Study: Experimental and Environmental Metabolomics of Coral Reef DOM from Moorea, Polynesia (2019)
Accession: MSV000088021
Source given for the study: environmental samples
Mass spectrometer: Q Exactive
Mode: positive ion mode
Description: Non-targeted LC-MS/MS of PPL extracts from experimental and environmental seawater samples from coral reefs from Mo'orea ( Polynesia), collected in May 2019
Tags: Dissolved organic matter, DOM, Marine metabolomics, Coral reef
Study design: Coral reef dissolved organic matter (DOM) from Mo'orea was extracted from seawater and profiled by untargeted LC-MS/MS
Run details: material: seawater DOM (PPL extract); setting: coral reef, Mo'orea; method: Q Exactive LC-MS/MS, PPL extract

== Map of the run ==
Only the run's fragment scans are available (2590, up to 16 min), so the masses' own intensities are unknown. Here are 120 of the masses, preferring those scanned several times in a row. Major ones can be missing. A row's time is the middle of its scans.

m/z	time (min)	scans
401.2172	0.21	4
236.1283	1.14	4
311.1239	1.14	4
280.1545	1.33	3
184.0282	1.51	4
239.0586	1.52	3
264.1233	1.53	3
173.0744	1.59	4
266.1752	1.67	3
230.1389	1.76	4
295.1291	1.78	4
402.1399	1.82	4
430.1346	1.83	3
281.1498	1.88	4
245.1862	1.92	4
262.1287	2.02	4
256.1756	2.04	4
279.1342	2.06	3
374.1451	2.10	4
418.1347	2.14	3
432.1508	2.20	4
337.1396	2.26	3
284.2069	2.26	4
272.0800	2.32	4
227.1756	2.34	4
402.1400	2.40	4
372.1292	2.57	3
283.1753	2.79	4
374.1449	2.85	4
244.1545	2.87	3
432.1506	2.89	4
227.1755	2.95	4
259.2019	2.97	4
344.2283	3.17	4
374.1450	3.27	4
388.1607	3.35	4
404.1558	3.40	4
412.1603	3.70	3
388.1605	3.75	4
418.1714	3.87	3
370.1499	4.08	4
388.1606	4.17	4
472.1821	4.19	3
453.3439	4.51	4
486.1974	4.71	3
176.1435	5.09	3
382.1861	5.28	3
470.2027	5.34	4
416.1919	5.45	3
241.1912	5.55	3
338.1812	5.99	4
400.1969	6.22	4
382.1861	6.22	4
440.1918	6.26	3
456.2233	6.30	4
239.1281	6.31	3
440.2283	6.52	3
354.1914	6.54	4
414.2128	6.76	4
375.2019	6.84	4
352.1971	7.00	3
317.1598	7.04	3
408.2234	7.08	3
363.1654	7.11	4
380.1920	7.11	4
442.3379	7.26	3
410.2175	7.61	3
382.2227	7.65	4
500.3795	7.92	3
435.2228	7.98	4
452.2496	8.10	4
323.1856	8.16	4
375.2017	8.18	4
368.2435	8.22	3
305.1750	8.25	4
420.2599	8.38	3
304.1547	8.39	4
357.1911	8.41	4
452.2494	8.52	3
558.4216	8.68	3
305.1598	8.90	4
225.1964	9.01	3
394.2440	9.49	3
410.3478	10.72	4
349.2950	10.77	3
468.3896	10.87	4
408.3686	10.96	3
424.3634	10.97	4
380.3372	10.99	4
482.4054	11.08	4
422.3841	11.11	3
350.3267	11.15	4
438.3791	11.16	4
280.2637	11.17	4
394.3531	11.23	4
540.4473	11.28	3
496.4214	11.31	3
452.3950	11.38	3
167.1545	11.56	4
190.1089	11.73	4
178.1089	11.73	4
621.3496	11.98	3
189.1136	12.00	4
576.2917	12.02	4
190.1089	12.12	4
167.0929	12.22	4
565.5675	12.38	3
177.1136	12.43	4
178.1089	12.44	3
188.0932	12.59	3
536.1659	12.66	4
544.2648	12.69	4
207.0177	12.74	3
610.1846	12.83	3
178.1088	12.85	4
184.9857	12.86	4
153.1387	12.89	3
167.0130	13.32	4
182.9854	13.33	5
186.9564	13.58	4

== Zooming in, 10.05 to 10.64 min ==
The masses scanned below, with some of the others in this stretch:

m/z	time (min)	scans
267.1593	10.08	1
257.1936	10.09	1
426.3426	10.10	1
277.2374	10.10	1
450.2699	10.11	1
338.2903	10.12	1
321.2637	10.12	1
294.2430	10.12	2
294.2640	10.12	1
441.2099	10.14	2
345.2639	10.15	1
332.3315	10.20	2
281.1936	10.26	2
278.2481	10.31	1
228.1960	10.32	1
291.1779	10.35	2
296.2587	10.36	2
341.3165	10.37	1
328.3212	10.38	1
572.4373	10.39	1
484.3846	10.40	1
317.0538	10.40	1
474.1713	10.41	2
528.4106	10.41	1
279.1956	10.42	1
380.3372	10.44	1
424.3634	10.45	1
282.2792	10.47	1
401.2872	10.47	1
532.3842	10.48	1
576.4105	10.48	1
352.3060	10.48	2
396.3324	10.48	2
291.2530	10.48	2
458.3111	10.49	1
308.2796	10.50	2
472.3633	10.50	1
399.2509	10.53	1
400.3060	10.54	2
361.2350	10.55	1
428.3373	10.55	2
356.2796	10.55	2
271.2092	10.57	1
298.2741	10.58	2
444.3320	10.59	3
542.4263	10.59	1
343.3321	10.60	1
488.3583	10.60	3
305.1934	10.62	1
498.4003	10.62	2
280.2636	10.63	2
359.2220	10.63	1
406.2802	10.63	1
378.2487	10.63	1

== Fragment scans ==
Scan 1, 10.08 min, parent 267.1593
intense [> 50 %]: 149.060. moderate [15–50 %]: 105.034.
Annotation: [M+H]+ of C15H22O4; best candidate, uncertain: 2-(2-butoxyethoxy)ethyl benzoate, CCCCOCCOCCOC(=O)c1ccccc1.
Peaks:
149.060 = C9H9O2+
105.034 = C7H5O+
Ranked candidates for C15H22O4 [M+H]+:
2-(2-butoxyethoxy)ethyl benzoate, CCCCOCCOCCOC(=O)c1ccccc1, p=0.70
none of these, p=0.30

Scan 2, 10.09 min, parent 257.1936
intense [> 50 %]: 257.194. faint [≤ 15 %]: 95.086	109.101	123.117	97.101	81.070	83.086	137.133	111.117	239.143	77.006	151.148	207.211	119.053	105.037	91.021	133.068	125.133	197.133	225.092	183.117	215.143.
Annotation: C15H29OS+; most likely C15H28OS as [M+H]+. No structure assigned.
Peaks:
257.194 = C15H29OS+ precursor
207.211 = C15H27+
151.148 = C11H19+
137.133 = C10H17+
133.068 = C6H13OS+
125.133 = C9H17+
123.117 = C9H15+
119.053 = C5H11OS+
111.117 = C8H15+
109.101 = C8H13+
105.037 = C4H9OS+
97.101 = C7H13+
95.086 = C7H11+
91.021 = C3H7OS+
83.086 = C6H11+
81.070 = C6H9+
77.006 = C2H5OS+

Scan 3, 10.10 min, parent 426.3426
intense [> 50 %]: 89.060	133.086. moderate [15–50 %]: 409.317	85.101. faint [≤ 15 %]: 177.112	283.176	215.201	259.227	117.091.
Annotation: [M+NH4]+ of C21H44O7; best candidate, uncertain: CCCCCCCCCOCCOCCOCCOCCOCCOCCO. Likely class: Organooxygen compounds.
Peaks:
409.317 = C21H45O7+
283.176 = C12H27O7+
215.201 = C13H27O2+
177.112 = C8H17O4+
133.086 = C6H13O3+
89.060 = C4H9O2+
85.101 = C6H13+
Ranked candidates for C21H44O7 [M+NH4]+:
CCCCCCCCCOCCOCCOCCOCCOCCOCCO, p=0.66
none of these, p=0.34

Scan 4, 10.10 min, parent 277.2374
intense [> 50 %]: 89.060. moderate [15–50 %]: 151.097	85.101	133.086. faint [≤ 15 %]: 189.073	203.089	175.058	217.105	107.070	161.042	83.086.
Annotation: [M+H]+ of C15H32O4, probably 2-[2-(2-nonoxyethoxy)ethoxy]ethanol, CCCCCCCCCOCCOCCOCCO.
Peaks:
151.097 = C6H15O4+ (piece *OCCOCCOCCO)
107.070 = C4H11O3+ (piece *OCCOCCO)
85.101 = C6H13+ (piece *CCCCCC)
Ranked candidates for C15H32O4 [M+H]+:
2-[2-(2-nonoxyethoxy)ethoxy]ethanol, CCCCCCCCCOCCOCCOCCO, p=0.72
2-[2-[2-(2-methyloctoxy)ethoxy]ethoxy]ethanol, CCCCCCC(C)COCCOCCOCCO, p=0.03
none of these, p=0.25

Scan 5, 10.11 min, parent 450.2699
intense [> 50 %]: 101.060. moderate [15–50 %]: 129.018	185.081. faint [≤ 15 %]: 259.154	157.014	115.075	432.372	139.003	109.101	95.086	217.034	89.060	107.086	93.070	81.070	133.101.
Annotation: C21H40NO9+; most likely C21H36O9 as [M+NH4]+. No structure assigned.
Peaks:
259.154 = C13H23O5+
185.081 = C9H13O4+
157.014 = C6H5O5+
129.018 = C5H5O4+
115.075 = C6H11O2+
109.101 = C8H13+
101.060 = C5H9O2+

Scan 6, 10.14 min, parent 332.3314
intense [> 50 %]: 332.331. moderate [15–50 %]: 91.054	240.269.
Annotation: [M]+ of C23H42N: Benzyl-dimethyl-tetradecylammonium, CCCCCCCCCCCCCC[N+](C)(C)Cc1ccccc1, or an isomer much like it.
Peaks:
332.331 = C23H42N+ precursor
240.269 = C16H34N+
91.054 = C7H7+

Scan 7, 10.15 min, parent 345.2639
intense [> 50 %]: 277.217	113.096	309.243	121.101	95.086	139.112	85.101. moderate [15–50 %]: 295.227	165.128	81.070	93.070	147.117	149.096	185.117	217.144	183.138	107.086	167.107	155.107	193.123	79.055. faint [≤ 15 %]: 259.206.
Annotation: A weak lead: FA 18:1;O3 methyl ester, C19H36O5, [M+H]+.
Peaks:
309.243 = C19H33O3+
295.227 = C18H31O3+
277.217 = C18H29O2+
259.206 = C18H27O+
217.144 = C11H21O4+
185.117 = C10H17O3+
183.138 = C11H19O2+
167.107 = C10H15O2+
165.128 = C11H17O+
155.107 = C9H15O2+
149.096 = C10H13O+
147.117 = C11H15+
139.112 = C9H15O+
121.101 = C9H13+
113.096 = C7H13O+
107.086 = C8H11+
95.086 = C7H11+
93.070 = C7H9+
85.101 = C6H13+
81.070 = C6H9+
79.055 = C6H7+

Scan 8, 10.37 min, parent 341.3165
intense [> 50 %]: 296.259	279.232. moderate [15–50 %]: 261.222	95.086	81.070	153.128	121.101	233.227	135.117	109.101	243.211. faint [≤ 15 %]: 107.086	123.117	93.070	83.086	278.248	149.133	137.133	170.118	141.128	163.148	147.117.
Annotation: Precursor loses C2H7N to 296.259. Low-mass fragments fit 170.118 C9H16NO2+, 163.148 C12H19+, 153.128 C10H17O+, 149.133 C11H17+, 141.128 C9H17O+, 137.133 C10H17+, 135.117 C10H15+, 123.117 C9H15+, 121.101 C9H13+, 109.101 C8H13+, 107.086 C8H11+, 95.086 C7H11+, 93.070 C7H9+, 83.086 C6H11+, 81.070 C6H9+. Tentative formulas, best first: C20H41N2O2+, score 0.35.

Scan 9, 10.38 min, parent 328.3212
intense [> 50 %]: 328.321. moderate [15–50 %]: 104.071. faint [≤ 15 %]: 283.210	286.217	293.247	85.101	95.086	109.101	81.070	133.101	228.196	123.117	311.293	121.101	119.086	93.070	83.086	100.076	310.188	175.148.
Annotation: C20H42NO2+; most likely C20H41NO2 as [M+H]+. No structure assigned.
Peaks:
328.321 = C20H42NO2+ precursor
228.196 = C13H26NO2+
133.101 = C10H13+
123.117 = C9H15+
121.101 = C9H13+
119.086 = C9H11+
109.101 = C8H13+
104.071 = C4H10NO2+
95.086 = C7H11+
93.070 = C7H9+
85.101 = C6H13+
81.070 = C6H9+

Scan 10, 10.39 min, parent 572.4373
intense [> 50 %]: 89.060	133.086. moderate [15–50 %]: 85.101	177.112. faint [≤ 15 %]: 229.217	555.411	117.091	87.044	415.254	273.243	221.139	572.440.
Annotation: [M+NH4]+ of C28H58O10; a weak lead is CCCCCCCCCCOCCOCCOCCOCCOCCOCCOCCOCCOCCO or something close to it. Likely class: Organooxygen compounds.
Peaks:
572.440 = C28H62NO10+ precursor
555.411 = C28H59O10+
415.254 = C18H39O10+
273.243 = C16H33O3+
229.217 = C14H29O2+
177.112 = C8H17O4+
133.086 = C6H13O3+
117.091 = C6H13O2+
89.060 = C4H9O2+
87.044 = C4H7O2+
85.101 = C6H13+

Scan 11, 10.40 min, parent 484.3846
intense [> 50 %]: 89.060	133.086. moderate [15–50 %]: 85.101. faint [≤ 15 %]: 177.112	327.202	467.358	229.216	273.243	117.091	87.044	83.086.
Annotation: [M+NH4]+ of C24H50O8; a weak lead is CCCCCCCCCCOCCOCCOCCOCCOCCOCCOCCO or something close to it.
Peaks:
467.358 = C24H51O8+
327.202 = C14H31O8+
229.216 = C14H29O2+
177.112 = C8H17O4+
133.086 = C6H13O3+
89.060 = C4H9O2+
85.101 = C6H13+

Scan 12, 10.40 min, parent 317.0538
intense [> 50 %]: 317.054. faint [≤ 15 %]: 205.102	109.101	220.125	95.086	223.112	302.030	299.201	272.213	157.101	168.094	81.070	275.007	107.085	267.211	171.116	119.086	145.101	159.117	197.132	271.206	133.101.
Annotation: Precursor loses C3H6 to 275.007. Low-mass fragments fit 109.101 C8H13+, 107.085 C8H11+, 95.086 C7H11+, 81.070 C6H9+. Tentative formulas, best first: C17H18BrO+, score 0.47.

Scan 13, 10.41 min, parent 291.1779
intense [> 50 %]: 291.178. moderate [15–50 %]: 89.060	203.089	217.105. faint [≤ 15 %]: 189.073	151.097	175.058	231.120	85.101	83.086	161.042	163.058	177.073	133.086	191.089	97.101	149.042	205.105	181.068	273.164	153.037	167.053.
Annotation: Best ion formula, uncertain: C18H27OS+.
Peaks:
291.178 = C18H27OS+ precursor
231.120 = C15H19S+
217.105 = C14H17S+
205.105 = C13H17S+
203.089 = C13H15S+
191.089 = C12H15S+
189.073 = C12H13S+
181.068 = C10H13OS+
177.073 = C11H13S+
175.058 = C11H11S+
167.053 = C9H11OS+
163.058 = C10H11S+
161.042 = C10H9S+
153.037 = C8H9OS+
149.042 = C9H9S+
97.101 = C7H13+
85.101 = C6H13+
83.086 = C6H11+

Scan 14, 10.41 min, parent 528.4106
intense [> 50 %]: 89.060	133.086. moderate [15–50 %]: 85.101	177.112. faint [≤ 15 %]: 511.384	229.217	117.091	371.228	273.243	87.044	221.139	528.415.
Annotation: [M+NH4]+ of C26H54O9; a weak lead is CCCCCCCCCCOCCOCCOCCOCCOCCOCCOCCOCCO or something close to it.
Peaks:
528.415 = C26H58NO9+ precursor
511.384 = C26H55O9+
371.228 = C16H35O9+
273.243 = C16H33O3+
229.217 = C14H29O2+
177.112 = C8H17O4+
133.086 = C6H13O3+
117.091 = C6H13O2+
89.060 = C4H9O2+
87.044 = C4H7O2+
85.101 = C6H13+

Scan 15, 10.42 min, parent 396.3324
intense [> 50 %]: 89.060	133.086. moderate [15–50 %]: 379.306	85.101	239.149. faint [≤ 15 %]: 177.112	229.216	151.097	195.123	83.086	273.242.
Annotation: [M+NH4]+ of C20H42O6; a weak lead is 2-[2-[2-[2-(2-decoxyethoxy)ethoxy]ethoxy]ethoxy]ethanol, CCCCCCCCCCOCCOCCOCCOCCOCCO or something close to it.
Peaks:
379.306 = C20H43O6+
239.149 = C10H23O6+
177.112 = C8H17O4+
151.097 = C6H15O4+
133.086 = C6H13O3+
89.060 = C4H9O2+
85.101 = C6H13+

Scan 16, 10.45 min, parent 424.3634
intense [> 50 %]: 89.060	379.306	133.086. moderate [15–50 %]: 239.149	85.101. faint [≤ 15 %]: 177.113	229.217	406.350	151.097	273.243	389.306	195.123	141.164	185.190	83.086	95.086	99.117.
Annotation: [M+NH4]+ of C22H46O6; a weak lead is Laureth-5, CCCCCCCCCCCCOCCOCCOCCOCCOCCO or something close to it.
Peaks:
379.306 = C20H43O6+
239.149 = C10H23O6+
229.217 = C14H29O2+
195.123 = C8H19O5+
151.097 = C6H15O4+
141.164 = C10H21+
85.101 = C6H13+

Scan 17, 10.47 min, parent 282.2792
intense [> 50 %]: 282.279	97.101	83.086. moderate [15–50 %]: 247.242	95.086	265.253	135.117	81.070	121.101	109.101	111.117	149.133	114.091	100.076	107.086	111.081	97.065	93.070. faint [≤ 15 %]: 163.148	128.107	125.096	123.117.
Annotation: A weak lead: FA 18:1 amide, C18H35NO, [M+H]+.
Peaks:
282.279 = C18H36NO+ precursor
265.253 = C18H33O+
247.242 = C18H31+
149.133 = C11H17+
135.117 = C10H15+
128.107 = C7H14NO+
125.096 = C8H13O+
123.117 = C9H15+
121.101 = C9H13+
114.091 = C6H12NO+
111.117 = C8H15+
111.081 = C7H11O+
109.101 = C8H13+
107.086 = C8H11+
100.076 = C5H10NO+
97.101 = C7H13+
97.065 = C6H9O+
95.086 = C7H11+
93.070 = C7H9+
83.086 = C6H11+
81.070 = C6H9+

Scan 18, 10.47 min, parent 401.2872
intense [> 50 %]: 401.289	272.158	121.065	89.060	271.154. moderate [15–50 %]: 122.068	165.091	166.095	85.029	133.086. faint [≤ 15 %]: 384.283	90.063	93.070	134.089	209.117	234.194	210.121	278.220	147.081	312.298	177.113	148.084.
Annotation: Comes out with scan 15, and the two masses fit one molecule, C20H42O6, as [M+NH4]+ there and [M+Na]+ here. That would make the ion C20H42NaO6+.

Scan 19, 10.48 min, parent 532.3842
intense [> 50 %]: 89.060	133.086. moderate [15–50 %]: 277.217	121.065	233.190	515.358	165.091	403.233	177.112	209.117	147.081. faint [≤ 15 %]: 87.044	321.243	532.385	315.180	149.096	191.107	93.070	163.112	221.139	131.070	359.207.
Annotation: [M+NH4]+ of C28H50O8, probably CC(C)(C)CC(C)(C)c1ccc(OCCOCCOCCOCCOCCOCCOCCO)cc1.
Peaks:
532.385 = C28H54NO8+ precursor
515.358 = C28H51O8+
403.233 = C20H35O8+ (piece *c1ccc(OCCOCCOCCOCCOCCOCCOCCO)cc1)
315.180 = C16H27O6+
277.217 = C18H29O2+ (piece *CCOCCOc1ccc(C(C)(C)CC(C)(C)C)cc1)
233.190 = C16H25O+ (piece *CCOc1ccc(C(C)(C)CC(C)(C)C)cc1)
209.117 = C12H17O3+
191.107 = C12H15O2+
165.091 = C10H13O2+
149.096 = C10H13O+
147.081 = C10H11O+
121.065 = C8H9O+
93.070 = C7H9+
87.044 = C4H7O2+
Ranked candidates for C28H50O8 [M+NH4]+:
CC(C)(C)CC(C)(C)c1ccc(OCCOCCOCCOCCOCCOCCOCCO)cc1, p=0.78
none of these, p=0.22

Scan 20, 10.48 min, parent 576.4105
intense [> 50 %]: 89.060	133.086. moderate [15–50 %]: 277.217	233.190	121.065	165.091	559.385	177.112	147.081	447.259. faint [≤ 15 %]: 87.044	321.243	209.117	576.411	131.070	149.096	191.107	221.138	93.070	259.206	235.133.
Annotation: [M+NH4]+ of C30H54O9; best candidate, uncertain: Anapoe-X-114, CC(C)(C)CC(C)(C)c1ccc(OCCOCCOCCOCCOCCOCCOCCOCCO)cc1.
Peaks:
576.411 = C30H58NO9+ precursor
559.385 = C30H55O9+
447.259 = C22H39O9+
277.217 = C18H29O2+
233.190 = C16H25O+
209.117 = C12H17O3+
191.107 = C12H15O2+
177.112 = C8H17O4+
165.091 = C10H13O2+
149.096 = C10H13O+
147.081 = C10H11O+
133.086 = C6H13O3+
131.070 = C6H11O3+
121.065 = C8H9O+
89.060 = C4H9O2+
87.044 = C4H7O2+
Ranked candidates for C30H54O9 [M+NH4]+:
Anapoe-X-114, CC(C)(C)CC(C)(C)c1ccc(OCCOCCOCCOCCOCCOCCOCCOCCO)cc1, p=0.53
CCCCCCCCc1ccc(OCCOCCOCCOCCOCCOCCOCCOCCO)cc1, p=0.11
none of these, p=0.36

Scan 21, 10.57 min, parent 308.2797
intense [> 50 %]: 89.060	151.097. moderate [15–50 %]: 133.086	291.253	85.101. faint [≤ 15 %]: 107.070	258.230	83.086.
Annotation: [M+NH4]+ of C16H34O4; a weak lead is 2-[2-(2-decoxyethoxy)ethoxy]ethanol, CCCCCCCCCCOCCOCCOCCO or something close to it.
Peaks:
291.253 = C16H35O4+
151.097 = C6H15O4+
107.070 = C4H11O3+
85.101 = C6H13+

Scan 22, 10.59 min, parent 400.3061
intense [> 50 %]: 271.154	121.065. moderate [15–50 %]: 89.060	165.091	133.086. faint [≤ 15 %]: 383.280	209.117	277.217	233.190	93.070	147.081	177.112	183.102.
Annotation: [M+NH4]+ of C22H38O5, probably Triton X-45(n=4), CC(C)(C)CC(C)(C)c1ccc(OCCOCCOCCOCCO)cc1.
Peaks:
383.280 = C22H39O5+
271.154 = C14H23O5+ (piece *c1ccc(OCCOCCOCCOCCO)cc1)
209.117 = C12H17O3+
183.102 = C10H15O3+
165.091 = C10H13O2+
147.081 = C10H11O+
121.065 = C8H9O+
93.070 = C7H9+
Ranked candidates for C22H38O5 [M+NH4]+:
Triton X-45(n=4), CC(C)(C)CC(C)(C)c1ccc(OCCOCCOCCOCCO)cc1, p=0.79
none of these, p=0.21

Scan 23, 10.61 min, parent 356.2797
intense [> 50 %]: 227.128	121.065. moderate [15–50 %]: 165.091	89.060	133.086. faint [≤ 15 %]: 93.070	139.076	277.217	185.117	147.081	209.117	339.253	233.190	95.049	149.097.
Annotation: [M+NH4]+ of C20H34O4; best candidate, uncertain: CC(C)(C)CC(C)(C)c1ccc(OCCOCCOCCO)cc1.
Peaks:
277.217 = C18H29O2+
227.128 = C12H19O4+
185.117 = C10H17O3+
165.091 = C10H13O2+
147.081 = C10H11O+
139.076 = C8H11O2+
121.065 = C8H9O+
93.070 = C7H9+
Ranked candidates for C20H34O4 [M+NH4]+:
CC(C)(C)CC(C)(C)c1ccc(OCCOCCOCCO)cc1, p=0.63
CCCCCC(C)(C)c1ccc(OCCOCCOCCO)cc1, p=0.06
none of these, p=0.31

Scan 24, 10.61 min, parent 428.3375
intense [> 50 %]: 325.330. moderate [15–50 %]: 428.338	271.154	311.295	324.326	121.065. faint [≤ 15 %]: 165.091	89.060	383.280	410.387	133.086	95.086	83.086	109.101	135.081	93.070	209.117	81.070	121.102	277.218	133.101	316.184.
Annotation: Best ion formula, uncertain: C24H46NO5+.
Peaks:
428.338 = C24H46NO5+ precursor
383.280 = C22H39O5+
324.326 = C21H42NO+
311.295 = C20H39O2+
271.154 = C14H23O5+
165.091 = C10H13O2+
121.065 = C8H9O+
109.101 = C8H13+
95.086 = C7H11+
83.086 = C6H11+

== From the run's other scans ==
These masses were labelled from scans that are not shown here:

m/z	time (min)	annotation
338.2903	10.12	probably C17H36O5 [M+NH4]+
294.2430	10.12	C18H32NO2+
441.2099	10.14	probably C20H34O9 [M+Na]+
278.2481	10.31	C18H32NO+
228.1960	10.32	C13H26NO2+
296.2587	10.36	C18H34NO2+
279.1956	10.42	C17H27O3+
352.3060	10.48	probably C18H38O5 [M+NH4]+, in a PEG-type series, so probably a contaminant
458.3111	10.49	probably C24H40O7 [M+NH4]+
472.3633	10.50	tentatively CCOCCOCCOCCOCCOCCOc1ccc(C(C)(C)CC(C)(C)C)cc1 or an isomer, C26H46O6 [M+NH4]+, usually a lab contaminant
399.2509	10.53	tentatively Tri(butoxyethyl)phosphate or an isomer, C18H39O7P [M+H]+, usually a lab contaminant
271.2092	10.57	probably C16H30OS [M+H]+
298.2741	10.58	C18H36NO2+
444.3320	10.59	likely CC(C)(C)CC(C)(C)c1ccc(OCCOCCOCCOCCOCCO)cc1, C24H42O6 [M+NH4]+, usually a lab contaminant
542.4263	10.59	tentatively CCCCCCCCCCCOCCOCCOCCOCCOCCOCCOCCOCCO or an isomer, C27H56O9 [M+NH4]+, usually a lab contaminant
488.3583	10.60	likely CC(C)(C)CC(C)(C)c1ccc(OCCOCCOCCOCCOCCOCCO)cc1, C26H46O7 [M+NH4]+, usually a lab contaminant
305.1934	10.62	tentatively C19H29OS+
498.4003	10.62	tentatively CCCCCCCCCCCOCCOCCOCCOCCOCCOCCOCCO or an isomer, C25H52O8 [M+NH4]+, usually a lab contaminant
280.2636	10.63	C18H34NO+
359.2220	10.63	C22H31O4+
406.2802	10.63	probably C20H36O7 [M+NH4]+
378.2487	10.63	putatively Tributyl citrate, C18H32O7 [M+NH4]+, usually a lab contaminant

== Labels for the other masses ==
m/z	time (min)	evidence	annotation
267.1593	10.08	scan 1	tentatively 2-(2-butoxyethoxy)ethyl benzoate, C15H22O4 [M+H]+, usually a lab contaminant
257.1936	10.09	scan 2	probably C15H28OS [M+H]+
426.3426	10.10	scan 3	tentatively CCCCCCCCCOCCOCCOCCOCCOCCOCCO, C21H44O7 [M+NH4]+, usually a lab contaminant
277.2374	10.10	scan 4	likely 2-[2-(2-nonoxyethoxy)ethoxy]ethanol, C15H32O4 [M+H]+, usually a lab contaminant
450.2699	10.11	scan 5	probably C21H36O9 [M+NH4]+
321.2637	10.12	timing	probably [M+H]+ of the molecule that gives 338.2903 (C17H36O5)
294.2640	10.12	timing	probably [M+NH4]+ of the molecule that gives 277.2374 (likely 2-[2-(2-nonoxyethoxy)ethoxy]ethanol), usually a lab contaminant
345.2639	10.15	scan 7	tentatively FA 18:1;O3 methyl ester, C19H36O5 [M+H]+
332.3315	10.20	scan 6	Benzyl-dimethyl-tetradecylammonium or an isomer, C23H42N [M]+, usually a lab contaminant
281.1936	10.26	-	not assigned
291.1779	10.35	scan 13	tentatively C18H27OS+
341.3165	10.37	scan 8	not assigned
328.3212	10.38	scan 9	probably C20H41NO2 [M+H]+
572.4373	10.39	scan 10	tentatively CCCCCCCCCCOCCOCCOCCOCCOCCOCCOCCOCCOCCO or an isomer, C28H58O10 [M+NH4]+, usually a lab contaminant
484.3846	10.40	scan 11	tentatively CCCCCCCCCCOCCOCCOCCOCCOCCOCCOCCO or an isomer, C24H50O8 [M+NH4]+, usually a lab contaminant
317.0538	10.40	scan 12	not assigned
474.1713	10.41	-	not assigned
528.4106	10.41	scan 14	tentatively CCCCCCCCCCOCCOCCOCCOCCOCCOCCOCCOCCO or an isomer, C26H54O9 [M+NH4]+, usually a lab contaminant
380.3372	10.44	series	likely a PEG-type polymer or detergent, in a series with steps of C2H4O
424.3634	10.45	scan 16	tentatively Laureth-5 or an isomer, C22H46O6 [M+NH4]+, usually a lab contaminant
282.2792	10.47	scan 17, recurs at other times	tentatively FA 18:1 amide, C18H35NO [M+H]+, usually a lab contaminant (perhaps background, or a peak's tail)
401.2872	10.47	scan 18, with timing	probably [M+Na]+ of the molecule that gives 396.3324 (C20H42O6), usually a lab contaminant
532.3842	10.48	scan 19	likely CC(C)(C)CC(C)(C)c1ccc(OCCOCCOCCOCCOCCOCCOCCO)cc1, C28H50O8 [M+NH4]+, usually a lab contaminant
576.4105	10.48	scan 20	tentatively Anapoe-X-114, C30H54O9 [M+NH4]+, usually a lab contaminant
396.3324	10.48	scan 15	tentatively 2-[2-[2-[2-(2-decoxyethoxy)ethoxy]ethoxy]ethoxy]ethanol or an isomer, C20H42O6 [M+NH4]+, usually a lab contaminant
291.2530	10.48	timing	probably [M+H]+ of the molecule that gives 308.2796 (tentatively 2-[2-(2-decoxyethoxy)ethoxy]ethanol or an isomer), usually a lab contaminant
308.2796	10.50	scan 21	tentatively 2-[2-(2-decoxyethoxy)ethoxy]ethanol or an isomer, C16H34O4 [M+NH4]+, usually a lab contaminant
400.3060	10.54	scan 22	likely Triton X-45(n=4), C22H38O5 [M+NH4]+, usually a lab contaminant
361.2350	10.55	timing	probably [M+Na]+ of the molecule that gives 356.2796 (tentatively CC(C)(C)CC(C)(C)c1ccc(OCCOCCOCCO)cc1), usually a lab contaminant
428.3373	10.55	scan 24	tentatively C24H46NO5+
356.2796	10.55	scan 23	tentatively CC(C)(C)CC(C)(C)c1ccc(OCCOCCOCCO)cc1, C20H34O4 [M+NH4]+, usually a lab contaminant
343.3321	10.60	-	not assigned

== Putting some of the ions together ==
- At 10.10 min, 2 masses probably come from one molecule, likely 2-[2-(2-nonoxyethoxy)ethoxy]ethanol (C15H32O4), usually a lab contaminant: 277.2374 [M+H]+ and 294.2640 [M+NH4]+.
- At 10.12 min, 2 masses probably come from one molecule, C17H36O5: 338.2903 [M+NH4]+ and 321.2637 [M+H]+.
- At 10.48 min, 2 masses probably come from one molecule, tentatively 2-[2-[2-[2-(2-decoxyethoxy)ethoxy]ethoxy]ethoxy]ethanol or an isomer (C20H42O6), usually a lab contaminant: 396.3324 [M+NH4]+ and 401.2872 [M+Na]+.
- At 10.50 min, 2 masses probably come from one molecule, tentatively 2-[2-(2-decoxyethoxy)ethoxy]ethanol or an isomer (C16H34O4), usually a lab contaminant: 308.2796 [M+NH4]+ and 291.2530 [M+H]+.
- At 10.55 min, 2 masses probably come from one molecule, tentatively CC(C)(C)CC(C)(C)c1ccc(OCCOCCOCCO)cc1 (C20H34O4), usually a lab contaminant: 356.2796 [M+NH4]+ and 361.2350 [M+Na]+.